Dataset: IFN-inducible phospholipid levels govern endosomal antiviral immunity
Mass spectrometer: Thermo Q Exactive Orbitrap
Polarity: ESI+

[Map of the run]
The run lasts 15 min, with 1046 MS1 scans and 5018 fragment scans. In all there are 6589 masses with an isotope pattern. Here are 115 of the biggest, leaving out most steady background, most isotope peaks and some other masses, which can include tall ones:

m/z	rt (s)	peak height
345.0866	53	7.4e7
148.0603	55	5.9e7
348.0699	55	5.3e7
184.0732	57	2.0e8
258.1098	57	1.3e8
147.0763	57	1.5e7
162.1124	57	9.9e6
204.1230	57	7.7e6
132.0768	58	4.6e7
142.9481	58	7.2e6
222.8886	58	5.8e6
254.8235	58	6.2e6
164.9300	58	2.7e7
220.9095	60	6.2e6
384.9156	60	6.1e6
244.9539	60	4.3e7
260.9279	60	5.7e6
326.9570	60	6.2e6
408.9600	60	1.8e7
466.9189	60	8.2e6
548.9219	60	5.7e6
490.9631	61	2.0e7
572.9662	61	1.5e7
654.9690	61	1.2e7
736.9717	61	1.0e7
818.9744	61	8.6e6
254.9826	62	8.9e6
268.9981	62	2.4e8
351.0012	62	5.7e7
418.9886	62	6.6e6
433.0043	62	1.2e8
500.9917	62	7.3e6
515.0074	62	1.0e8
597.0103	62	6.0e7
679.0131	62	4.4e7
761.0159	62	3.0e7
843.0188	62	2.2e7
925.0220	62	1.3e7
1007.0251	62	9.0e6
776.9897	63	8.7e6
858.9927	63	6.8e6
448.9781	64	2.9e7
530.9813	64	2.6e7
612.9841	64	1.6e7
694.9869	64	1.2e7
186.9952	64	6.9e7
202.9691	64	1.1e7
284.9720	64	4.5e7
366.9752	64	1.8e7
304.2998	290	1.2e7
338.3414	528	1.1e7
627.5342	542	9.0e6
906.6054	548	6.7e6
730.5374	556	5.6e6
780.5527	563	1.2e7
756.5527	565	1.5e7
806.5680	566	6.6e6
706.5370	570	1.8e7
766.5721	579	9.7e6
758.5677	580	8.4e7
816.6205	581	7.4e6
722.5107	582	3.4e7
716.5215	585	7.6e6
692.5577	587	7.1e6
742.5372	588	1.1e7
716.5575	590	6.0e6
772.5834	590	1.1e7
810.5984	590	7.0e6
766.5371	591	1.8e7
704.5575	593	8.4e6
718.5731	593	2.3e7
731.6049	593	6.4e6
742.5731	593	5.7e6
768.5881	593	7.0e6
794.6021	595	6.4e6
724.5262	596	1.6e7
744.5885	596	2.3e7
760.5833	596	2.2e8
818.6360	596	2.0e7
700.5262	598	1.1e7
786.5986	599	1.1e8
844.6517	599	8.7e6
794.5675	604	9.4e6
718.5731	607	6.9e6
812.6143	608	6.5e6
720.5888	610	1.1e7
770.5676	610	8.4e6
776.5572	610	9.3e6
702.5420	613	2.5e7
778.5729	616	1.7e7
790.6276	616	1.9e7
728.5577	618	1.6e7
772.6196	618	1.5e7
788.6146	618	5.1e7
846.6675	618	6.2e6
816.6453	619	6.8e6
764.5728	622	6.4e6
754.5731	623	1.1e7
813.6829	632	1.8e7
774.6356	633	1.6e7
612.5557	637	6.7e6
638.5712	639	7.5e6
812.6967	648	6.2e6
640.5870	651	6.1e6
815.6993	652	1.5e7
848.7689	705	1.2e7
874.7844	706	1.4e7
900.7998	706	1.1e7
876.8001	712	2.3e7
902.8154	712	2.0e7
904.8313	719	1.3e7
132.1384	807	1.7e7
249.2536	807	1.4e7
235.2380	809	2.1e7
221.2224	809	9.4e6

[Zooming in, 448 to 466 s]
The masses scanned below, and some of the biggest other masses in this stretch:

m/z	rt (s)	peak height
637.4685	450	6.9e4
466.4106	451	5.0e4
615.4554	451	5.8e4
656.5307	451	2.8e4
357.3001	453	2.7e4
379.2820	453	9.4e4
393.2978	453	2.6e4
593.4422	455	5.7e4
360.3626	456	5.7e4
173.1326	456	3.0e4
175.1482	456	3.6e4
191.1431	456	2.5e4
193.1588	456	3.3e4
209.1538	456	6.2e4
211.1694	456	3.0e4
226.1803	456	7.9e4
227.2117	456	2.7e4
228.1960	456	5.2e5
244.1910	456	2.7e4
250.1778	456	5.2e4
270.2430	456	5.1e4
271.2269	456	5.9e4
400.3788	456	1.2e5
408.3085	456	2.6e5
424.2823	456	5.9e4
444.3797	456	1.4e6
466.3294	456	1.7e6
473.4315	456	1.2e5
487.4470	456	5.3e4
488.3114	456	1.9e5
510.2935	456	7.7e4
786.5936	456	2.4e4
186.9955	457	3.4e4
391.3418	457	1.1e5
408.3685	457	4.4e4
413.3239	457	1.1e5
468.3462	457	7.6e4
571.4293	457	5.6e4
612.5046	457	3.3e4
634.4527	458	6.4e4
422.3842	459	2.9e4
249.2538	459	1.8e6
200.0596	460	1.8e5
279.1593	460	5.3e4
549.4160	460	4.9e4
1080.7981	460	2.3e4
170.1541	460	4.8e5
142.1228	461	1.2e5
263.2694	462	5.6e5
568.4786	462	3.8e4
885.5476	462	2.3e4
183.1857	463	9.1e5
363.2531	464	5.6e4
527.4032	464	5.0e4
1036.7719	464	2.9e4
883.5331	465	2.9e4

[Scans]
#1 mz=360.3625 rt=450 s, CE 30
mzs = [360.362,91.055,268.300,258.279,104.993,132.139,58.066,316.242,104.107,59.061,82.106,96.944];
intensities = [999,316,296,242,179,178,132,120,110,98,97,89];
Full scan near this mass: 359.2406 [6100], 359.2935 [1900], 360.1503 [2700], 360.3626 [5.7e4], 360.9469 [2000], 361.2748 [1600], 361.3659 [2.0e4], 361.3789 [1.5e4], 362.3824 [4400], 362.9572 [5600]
The ion is C25H46N+. A better scan would help confirm this.

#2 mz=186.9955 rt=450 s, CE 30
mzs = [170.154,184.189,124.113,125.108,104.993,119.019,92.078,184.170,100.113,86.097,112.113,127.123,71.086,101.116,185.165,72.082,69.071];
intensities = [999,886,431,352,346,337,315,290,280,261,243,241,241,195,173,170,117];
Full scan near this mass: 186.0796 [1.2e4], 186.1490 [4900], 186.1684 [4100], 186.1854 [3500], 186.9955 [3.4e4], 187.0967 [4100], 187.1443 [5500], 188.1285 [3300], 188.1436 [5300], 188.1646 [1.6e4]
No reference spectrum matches. No formula scored well.

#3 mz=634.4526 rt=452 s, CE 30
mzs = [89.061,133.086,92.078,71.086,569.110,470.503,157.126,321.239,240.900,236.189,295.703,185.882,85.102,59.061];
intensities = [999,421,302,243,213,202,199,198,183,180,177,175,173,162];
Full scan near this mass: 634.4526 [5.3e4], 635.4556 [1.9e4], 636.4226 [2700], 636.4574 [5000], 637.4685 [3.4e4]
Likely Nonoxynol-9, CCCCCCCCCc1ccc(OCCOCCOCCOCCOCCOCCOCCOCCOCCO)cc1 (C33H60O10, [M+NH4]+). Some main peaks are unassigned, so the spectrum may be mixed.

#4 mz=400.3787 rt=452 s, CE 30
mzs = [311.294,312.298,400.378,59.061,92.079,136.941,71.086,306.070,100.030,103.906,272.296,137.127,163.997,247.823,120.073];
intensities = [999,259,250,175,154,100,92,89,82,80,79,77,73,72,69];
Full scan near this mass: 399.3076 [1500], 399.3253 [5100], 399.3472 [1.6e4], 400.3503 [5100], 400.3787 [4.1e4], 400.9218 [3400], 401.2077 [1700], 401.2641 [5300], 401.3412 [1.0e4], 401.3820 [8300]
The ion is C24H50NO3+. A better scan would help confirm this.

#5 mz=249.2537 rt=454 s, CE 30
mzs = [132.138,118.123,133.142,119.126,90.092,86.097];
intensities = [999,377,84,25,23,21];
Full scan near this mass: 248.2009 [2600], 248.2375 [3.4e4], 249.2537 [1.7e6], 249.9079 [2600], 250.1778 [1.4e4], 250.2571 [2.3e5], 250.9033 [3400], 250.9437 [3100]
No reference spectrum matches. No formula scored well. By mass alone: 132.138 C7H18NO+, 118.123 C6H16NO+.

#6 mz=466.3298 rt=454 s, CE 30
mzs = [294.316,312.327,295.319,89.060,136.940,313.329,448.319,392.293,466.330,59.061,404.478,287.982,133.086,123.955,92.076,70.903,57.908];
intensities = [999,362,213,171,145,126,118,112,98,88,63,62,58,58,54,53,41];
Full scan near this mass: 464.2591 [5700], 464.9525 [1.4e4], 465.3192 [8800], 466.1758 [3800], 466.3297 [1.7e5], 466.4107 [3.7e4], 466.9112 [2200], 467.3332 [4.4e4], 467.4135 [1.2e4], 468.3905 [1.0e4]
C23H49NO6P+; most likely C23H48NO6P as [M+H]+. No structure assigned. Estimated probability 0.93. Likely class: Glycerophospholipids.
Peak formulas, by exact mass:
  466.330: C23H49NO6P+ (precursor)
  448.319: C23H47NO5P+ loss of H2O
  392.293: C20H43NO4P+ loss of C3H6O2
  312.327: C20H42NO+
  294.316: C20H40N+

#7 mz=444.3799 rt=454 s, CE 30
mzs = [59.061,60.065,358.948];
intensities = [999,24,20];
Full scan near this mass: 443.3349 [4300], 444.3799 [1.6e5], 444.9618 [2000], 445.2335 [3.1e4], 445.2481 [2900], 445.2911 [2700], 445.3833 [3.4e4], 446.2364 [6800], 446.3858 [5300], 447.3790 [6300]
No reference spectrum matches. Formula candidates: C24H50N3O4+, score 0.56. Top candidate: [M+H]+ of C24H49N3O4. By mass alone: 59.061 C2H7N2+.

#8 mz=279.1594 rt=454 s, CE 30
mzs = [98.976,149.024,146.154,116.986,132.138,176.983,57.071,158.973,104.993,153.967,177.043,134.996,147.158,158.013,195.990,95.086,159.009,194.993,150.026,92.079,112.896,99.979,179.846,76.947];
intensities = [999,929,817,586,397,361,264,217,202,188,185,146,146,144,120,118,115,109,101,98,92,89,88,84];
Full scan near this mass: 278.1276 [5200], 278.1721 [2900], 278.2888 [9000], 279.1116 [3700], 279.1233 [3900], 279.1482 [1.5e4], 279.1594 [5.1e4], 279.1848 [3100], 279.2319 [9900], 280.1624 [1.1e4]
The ion is C16H23O4+. Some main peaks are unassigned, so the spectrum may be mixed.

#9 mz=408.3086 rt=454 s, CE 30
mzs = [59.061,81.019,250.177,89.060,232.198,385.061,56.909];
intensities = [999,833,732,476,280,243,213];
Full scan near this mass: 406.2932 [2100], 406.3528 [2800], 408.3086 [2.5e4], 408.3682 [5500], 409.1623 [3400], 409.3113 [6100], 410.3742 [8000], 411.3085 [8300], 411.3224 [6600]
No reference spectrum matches. No formula scored well. By mass alone: 89.060 C4H9O2+, 59.061 C2H7N2+.

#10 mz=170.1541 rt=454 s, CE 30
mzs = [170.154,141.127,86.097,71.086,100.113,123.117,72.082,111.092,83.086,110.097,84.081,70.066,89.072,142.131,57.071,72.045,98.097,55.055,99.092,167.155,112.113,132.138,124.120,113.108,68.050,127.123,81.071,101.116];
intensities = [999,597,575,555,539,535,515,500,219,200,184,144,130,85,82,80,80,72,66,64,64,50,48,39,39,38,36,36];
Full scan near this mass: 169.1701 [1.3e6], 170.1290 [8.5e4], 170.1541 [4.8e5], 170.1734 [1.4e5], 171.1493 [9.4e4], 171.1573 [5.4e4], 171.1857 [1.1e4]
C10H20NO+; most likely C10H19NO as [M+H]+. No structure assigned. Estimated probability 0.84.
Peak formulas, by exact mass:
  170.154: C10H20NO+ (precursor)
  141.127: C9H17O+ loss of CH3N
  132.138: C7H18NO+ loss of C3H2
  123.117: C9H15+ loss of CH5NO
  112.113: C7H14N+ loss of C3H6O
  110.097: C7H12N+ loss of C3H8O
  100.113: C6H14N+ loss of C4H6O
  98.097: C6H12N+ loss of C4H8O
  86.097: C5H12N+ loss of C5H8O
  84.081: C5H10N+ loss of C5H10O
  83.086: C6H11+ loss of C4H9NO
  81.071: C6H9+ loss of C4H11NO
  72.082: C4H10N+ loss of C6H10O
  72.045: C3H6NO+ loss of C7H14
  71.086: C5H11+ loss of C5H9NO
  70.066: C4H8N+
  68.050: C4H6N+
  57.071: C4H9+
  55.055: C4H7+

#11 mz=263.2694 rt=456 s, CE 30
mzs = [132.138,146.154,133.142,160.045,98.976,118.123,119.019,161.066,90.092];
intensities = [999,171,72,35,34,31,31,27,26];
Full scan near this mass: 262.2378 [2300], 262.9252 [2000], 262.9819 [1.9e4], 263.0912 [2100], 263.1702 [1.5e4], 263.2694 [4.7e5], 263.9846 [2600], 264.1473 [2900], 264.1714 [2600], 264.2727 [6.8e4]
The ion is C14H35N2O2+. Estimated probability 0.92. Likely class: Organonitrogen compounds. Another ion of the same compound would help confirm this.
Peak formulas, by exact mass:
  146.154: C8H20NO+
  132.138: C7H18NO+

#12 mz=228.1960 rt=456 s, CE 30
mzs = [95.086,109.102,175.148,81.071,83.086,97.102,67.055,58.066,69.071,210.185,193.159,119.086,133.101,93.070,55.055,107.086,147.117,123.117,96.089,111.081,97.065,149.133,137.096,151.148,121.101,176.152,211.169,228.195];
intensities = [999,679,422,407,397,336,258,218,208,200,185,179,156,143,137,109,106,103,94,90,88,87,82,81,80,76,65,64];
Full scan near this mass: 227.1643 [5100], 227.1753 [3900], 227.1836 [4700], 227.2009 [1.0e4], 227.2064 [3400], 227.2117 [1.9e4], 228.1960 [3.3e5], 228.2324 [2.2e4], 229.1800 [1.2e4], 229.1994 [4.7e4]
The ion is C13H26NO2+. Estimated probability 1.00. Likely class: Fatty Acyls.
Peak formulas, by exact mass:
  228.195: C13H26NO2+ (precursor)
  211.169: C13H23O2+ loss of NH3
  210.185: C13H24NO+ loss of H2O
  193.159: C13H21O+ loss of H2O + NH3
  175.148: C13H19+ loss of 2 H2O + NH3
  151.148: C11H19+ loss of C2H7NO2
  149.133: C11H17+
  147.117: C11H15+
  133.101: C10H13+
  123.117: C9H15+
  121.101: C9H13+
  119.086: C9H11+
  111.081: C7H11O+
  109.102: C8H13+
  107.086: C8H11+
  97.102: C7H13+
  97.065: C6H9O+
  95.086: C7H11+
  93.070: C7H9+
  83.086: C6H11+
  81.071: C6H9+
  69.071: C5H9+
  67.055: C5H7+
  58.066: C3H8N+
  55.055: C4H7+

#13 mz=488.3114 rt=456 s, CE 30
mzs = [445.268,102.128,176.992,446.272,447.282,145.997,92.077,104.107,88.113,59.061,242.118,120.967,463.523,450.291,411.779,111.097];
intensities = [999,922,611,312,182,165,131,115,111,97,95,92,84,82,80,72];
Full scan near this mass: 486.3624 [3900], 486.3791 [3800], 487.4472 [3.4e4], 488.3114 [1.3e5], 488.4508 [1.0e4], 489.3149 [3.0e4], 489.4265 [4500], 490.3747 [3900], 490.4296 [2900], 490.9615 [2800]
Comes out with scan 6, and together they fit one molecule, C23H48NO6P, as [M+H]+ there and [M+Na]+ here. So this ion is probably C23H48NNaO6P+.
Peak formulas, by exact mass:
  176.992: C3H7NaO5P+
  145.997: C2H6NNaO3P+
  104.107: C5H14NO+
  102.128: C6H16N+
  88.113: C5H14N+

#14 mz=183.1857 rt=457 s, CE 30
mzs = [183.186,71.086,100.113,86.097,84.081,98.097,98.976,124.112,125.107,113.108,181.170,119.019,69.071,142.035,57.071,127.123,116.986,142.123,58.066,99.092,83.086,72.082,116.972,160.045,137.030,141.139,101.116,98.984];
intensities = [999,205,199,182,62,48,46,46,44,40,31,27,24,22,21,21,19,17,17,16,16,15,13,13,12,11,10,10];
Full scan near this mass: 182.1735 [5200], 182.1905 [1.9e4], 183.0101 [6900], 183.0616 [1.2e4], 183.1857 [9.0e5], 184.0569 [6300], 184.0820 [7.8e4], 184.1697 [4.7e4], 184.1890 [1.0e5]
The ion is C11H23N2+. Estimated probability 0.99.
Peak formulas, by exact mass:
  183.186: C11H23N2+ (precursor)
  141.139: C8H17N2+ loss of C3H6
  127.123: C7H15N2+ loss of C4H8
  125.107: C7H13N2+ loss of C4H10
  124.112: C8H14N+ loss of C3H9N
  113.108: C6H13N2+ loss of C5H10
  100.113: C6H14N+ loss of C5H9N
  99.092: C5H11N2+ loss of C6H12
  98.097: C6H12N+ loss of C5H11N
  86.097: C5H12N+ loss of C6H11N
  84.081: C5H10N+ loss of C6H13N
  83.086: C6H11+
  72.082: C4H10N+
  71.086: C5H11+
  69.071: C5H9+
  58.066: C3H8N+
  57.071: C4H9+

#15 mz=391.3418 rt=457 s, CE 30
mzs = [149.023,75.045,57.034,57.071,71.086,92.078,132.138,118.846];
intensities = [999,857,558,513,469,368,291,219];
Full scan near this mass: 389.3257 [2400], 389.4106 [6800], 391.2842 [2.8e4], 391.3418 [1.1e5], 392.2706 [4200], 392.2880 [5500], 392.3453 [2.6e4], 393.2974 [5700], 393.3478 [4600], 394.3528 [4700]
The ion is C22H47O5+. Estimated probability 0.98. Likely class: Glycerolipids.
Peak formulas, by exact mass:
  75.045: C3H7O2+
  71.086: C5H11+
  57.071: C4H9+
  57.034: C3H5O+

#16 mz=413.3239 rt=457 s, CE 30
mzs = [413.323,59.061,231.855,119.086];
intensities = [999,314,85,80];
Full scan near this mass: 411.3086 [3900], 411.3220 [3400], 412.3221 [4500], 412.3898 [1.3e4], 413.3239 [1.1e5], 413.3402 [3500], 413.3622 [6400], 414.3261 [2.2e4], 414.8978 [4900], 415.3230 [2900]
Elutes with scan 15, and together they fit one molecule, C22H46O5, as [M+H]+ there and [M+Na]+ here. That would make the ion C22H46NaO5+.

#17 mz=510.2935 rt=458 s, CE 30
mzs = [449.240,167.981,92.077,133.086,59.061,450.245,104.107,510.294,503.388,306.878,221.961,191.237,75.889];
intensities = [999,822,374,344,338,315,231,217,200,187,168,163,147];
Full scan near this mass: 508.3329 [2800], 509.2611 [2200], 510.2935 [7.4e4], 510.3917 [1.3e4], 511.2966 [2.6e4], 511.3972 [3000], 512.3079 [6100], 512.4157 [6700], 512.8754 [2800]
Elutes with scan 6, and the two masses fit one molecule, C23H48NO6P, as [M+H]+ there and [M+2Na-H]+ here. Without that clue: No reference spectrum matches. No formula scored well. By mass alone: 133.086 C6H13O3+, 104.107 C5H14NO+, 59.061 C2H7N2+.

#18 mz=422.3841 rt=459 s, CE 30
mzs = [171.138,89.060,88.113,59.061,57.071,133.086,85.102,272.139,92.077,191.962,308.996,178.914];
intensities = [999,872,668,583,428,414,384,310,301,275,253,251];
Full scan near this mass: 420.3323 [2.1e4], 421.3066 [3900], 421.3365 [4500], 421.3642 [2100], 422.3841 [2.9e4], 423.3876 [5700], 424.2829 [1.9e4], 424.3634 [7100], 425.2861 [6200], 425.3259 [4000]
Tentative composition C23H52NO5+. Estimated probability 0.79.
Peak formulas, by exact mass:
  171.138: C10H19O2+
  85.102: C6H13+
  57.071: C4H9+

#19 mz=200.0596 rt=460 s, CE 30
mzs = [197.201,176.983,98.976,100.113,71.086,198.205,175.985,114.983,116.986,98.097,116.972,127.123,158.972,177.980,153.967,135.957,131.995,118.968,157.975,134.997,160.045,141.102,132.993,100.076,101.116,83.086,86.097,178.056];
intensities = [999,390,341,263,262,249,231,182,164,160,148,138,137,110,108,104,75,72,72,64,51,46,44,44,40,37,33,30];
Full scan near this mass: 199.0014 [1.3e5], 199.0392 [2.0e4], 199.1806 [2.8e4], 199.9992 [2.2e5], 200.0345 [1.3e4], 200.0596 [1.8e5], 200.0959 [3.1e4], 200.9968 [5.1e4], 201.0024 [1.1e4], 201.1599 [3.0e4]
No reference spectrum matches. No formula scored well. By mass alone: 71.086 C5H11+. The spectrum may be mixed.

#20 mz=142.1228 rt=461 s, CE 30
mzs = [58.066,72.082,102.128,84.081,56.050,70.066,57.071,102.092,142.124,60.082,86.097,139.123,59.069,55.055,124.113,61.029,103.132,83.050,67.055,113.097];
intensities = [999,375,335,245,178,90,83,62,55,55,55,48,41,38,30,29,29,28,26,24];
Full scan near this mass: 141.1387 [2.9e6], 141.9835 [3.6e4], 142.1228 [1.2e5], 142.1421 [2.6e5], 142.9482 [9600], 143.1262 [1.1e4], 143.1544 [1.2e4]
C8H16NO+; most likely C8H15NO as [M+H]+. No structure assigned. Estimated probability 0.80. The spectrum may be mixed.
Peak formulas, by exact mass:
  142.124: C8H16NO+ (precursor)
  102.092: C5H12NO+ loss of C3H4
  86.097: C5H12N+ loss of C3H4O
  84.081: C5H10N+ loss of C3H6O
  72.082: C4H10N+ loss of C4H6O
  70.066: C4H8N+ loss of C4H8O
  60.082: C3H10N+ loss of C5H6O
  58.066: C3H8N+ loss of C5H8O
  57.071: C4H9+ loss of C4H7NO
  56.050: C3H6N+ loss of C5H10O

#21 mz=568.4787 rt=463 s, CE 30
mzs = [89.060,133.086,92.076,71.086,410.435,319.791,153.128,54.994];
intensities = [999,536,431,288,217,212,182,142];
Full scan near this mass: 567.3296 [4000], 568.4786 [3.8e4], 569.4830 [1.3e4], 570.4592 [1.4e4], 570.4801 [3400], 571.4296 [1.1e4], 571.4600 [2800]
C30H66NO8+; most likely C30H62O8 as [M+NH4]+. No structure assigned. Estimated probability 0.93.
Peak formulas, by exact mass:
  153.128: C10H17O+
  71.086: C5H11+
Chance of each structure for C30H62O8 [M+NH4]+:
  CCCCCCCCCCCCCCCCOCCOCCOCCOCCOCCOCCOCCO, p=0.51
  none of these, p=0.49

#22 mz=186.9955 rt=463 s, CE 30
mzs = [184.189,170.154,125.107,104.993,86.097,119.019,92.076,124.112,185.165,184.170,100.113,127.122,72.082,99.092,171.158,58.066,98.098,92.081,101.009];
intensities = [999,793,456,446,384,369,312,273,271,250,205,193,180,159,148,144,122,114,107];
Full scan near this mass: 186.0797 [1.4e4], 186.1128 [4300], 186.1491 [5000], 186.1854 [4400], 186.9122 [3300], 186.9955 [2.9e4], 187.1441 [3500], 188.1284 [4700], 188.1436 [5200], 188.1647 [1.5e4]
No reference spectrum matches. No formula scored well.

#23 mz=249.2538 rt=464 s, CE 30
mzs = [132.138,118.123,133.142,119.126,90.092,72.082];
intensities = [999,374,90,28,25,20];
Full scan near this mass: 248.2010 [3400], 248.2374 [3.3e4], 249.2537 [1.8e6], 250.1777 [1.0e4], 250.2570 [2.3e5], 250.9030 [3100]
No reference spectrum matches. No formula scored well. By mass alone: 132.138 C7H18NO+, 118.123 C6H16NO+.

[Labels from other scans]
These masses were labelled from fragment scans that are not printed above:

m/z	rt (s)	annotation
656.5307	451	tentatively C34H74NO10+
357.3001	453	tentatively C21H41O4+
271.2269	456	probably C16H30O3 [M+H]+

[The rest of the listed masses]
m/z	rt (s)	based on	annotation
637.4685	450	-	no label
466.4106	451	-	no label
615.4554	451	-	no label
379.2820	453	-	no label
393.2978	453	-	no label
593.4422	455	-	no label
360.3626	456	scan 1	probably C25H46N+
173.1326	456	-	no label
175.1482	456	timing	probably [M+H-2H2O]+ of the molecule that gives 228.1960 (C13H22O2)
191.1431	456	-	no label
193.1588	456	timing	probably [M+H-H2O]+ of the molecule that gives 228.1960 (C13H22O2)
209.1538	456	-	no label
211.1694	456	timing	probably [M+H]+ of the molecule that gives 228.1960 (C13H22O2)
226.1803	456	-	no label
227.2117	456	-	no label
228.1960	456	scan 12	C13H26NO2+, which with 211.1694, 193.1588 and 175.1482 fits [M+NH4]+ of C13H22O2
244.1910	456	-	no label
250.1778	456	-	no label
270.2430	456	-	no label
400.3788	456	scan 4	probably C24H50NO3+
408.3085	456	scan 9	no label
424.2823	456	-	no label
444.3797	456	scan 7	no label
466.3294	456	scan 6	probably C23H48NO6P [M+H]+
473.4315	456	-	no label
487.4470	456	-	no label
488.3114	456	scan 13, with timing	probably [M+Na]+ of the molecule that gives 466.3294 (C23H48NO6P)
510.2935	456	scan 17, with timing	probably [M+2Na-H]+ of the molecule that gives 466.3294 (C23H48NO6P)
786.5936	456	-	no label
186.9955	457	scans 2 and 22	no label
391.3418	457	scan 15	C22H47O5+, which with 413.3239 and 408.3685 fits [M+H]+ of C22H46O5
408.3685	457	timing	probably [M+NH4]+ of the molecule that gives 391.3418 (C22H46O5)
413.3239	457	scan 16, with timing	probably [M+Na]+ of the molecule that gives 391.3418 (C22H46O5)
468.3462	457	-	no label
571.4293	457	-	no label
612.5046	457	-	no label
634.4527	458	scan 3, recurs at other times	likely Nonoxynol-9, C33H60O10 [M+NH4]+ (the spectrum may be mixed), usually a lab contaminant (perhaps background, or a peak's tail)
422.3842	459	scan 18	tentatively C23H52NO5+
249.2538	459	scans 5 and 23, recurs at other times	no label (perhaps background, or a peak's tail)
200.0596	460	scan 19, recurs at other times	no label (perhaps background, or a peak's tail)
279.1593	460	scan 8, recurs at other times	probably C16H23O4+ (the spectrum may be mixed) (perhaps background, or a peak's tail)
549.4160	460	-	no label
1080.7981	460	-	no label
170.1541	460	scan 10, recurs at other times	probably C10H19NO [M+H]+ (perhaps background, or a peak's tail)
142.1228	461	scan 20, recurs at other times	probably C8H15NO [M+H]+ (the spectrum may be mixed) (perhaps background, or a peak's tail)
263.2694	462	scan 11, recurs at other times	probably C14H35N2O2+ (perhaps background, or a peak's tail)
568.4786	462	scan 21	probably C30H62O8 [M+NH4]+
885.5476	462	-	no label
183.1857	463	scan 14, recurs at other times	C11H23N2+ (perhaps background, or a peak's tail)
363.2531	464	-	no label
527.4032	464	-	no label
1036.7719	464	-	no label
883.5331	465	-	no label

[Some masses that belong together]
- At 456 s, 3 masses probably come from one molecule, C23H48NO6P: 466.3294 [M+H]+, 488.3114 [M+Na]+ and 510.2935 [M+2Na-H]+.
- At 456 s, 4 masses probably come from one molecule, C13H22O2: 228.1960 [M+NH4]+, 211.1694 [M+H]+, 193.1588 [M+H-H2O]+ and 175.1482 [M+H-2H2O]+.
- At 457 s, 3 masses probably come from one molecule, C22H46O5: 391.3418 [M+H]+, 413.3239 [M+Na]+ and 408.3685 [M+NH4]+.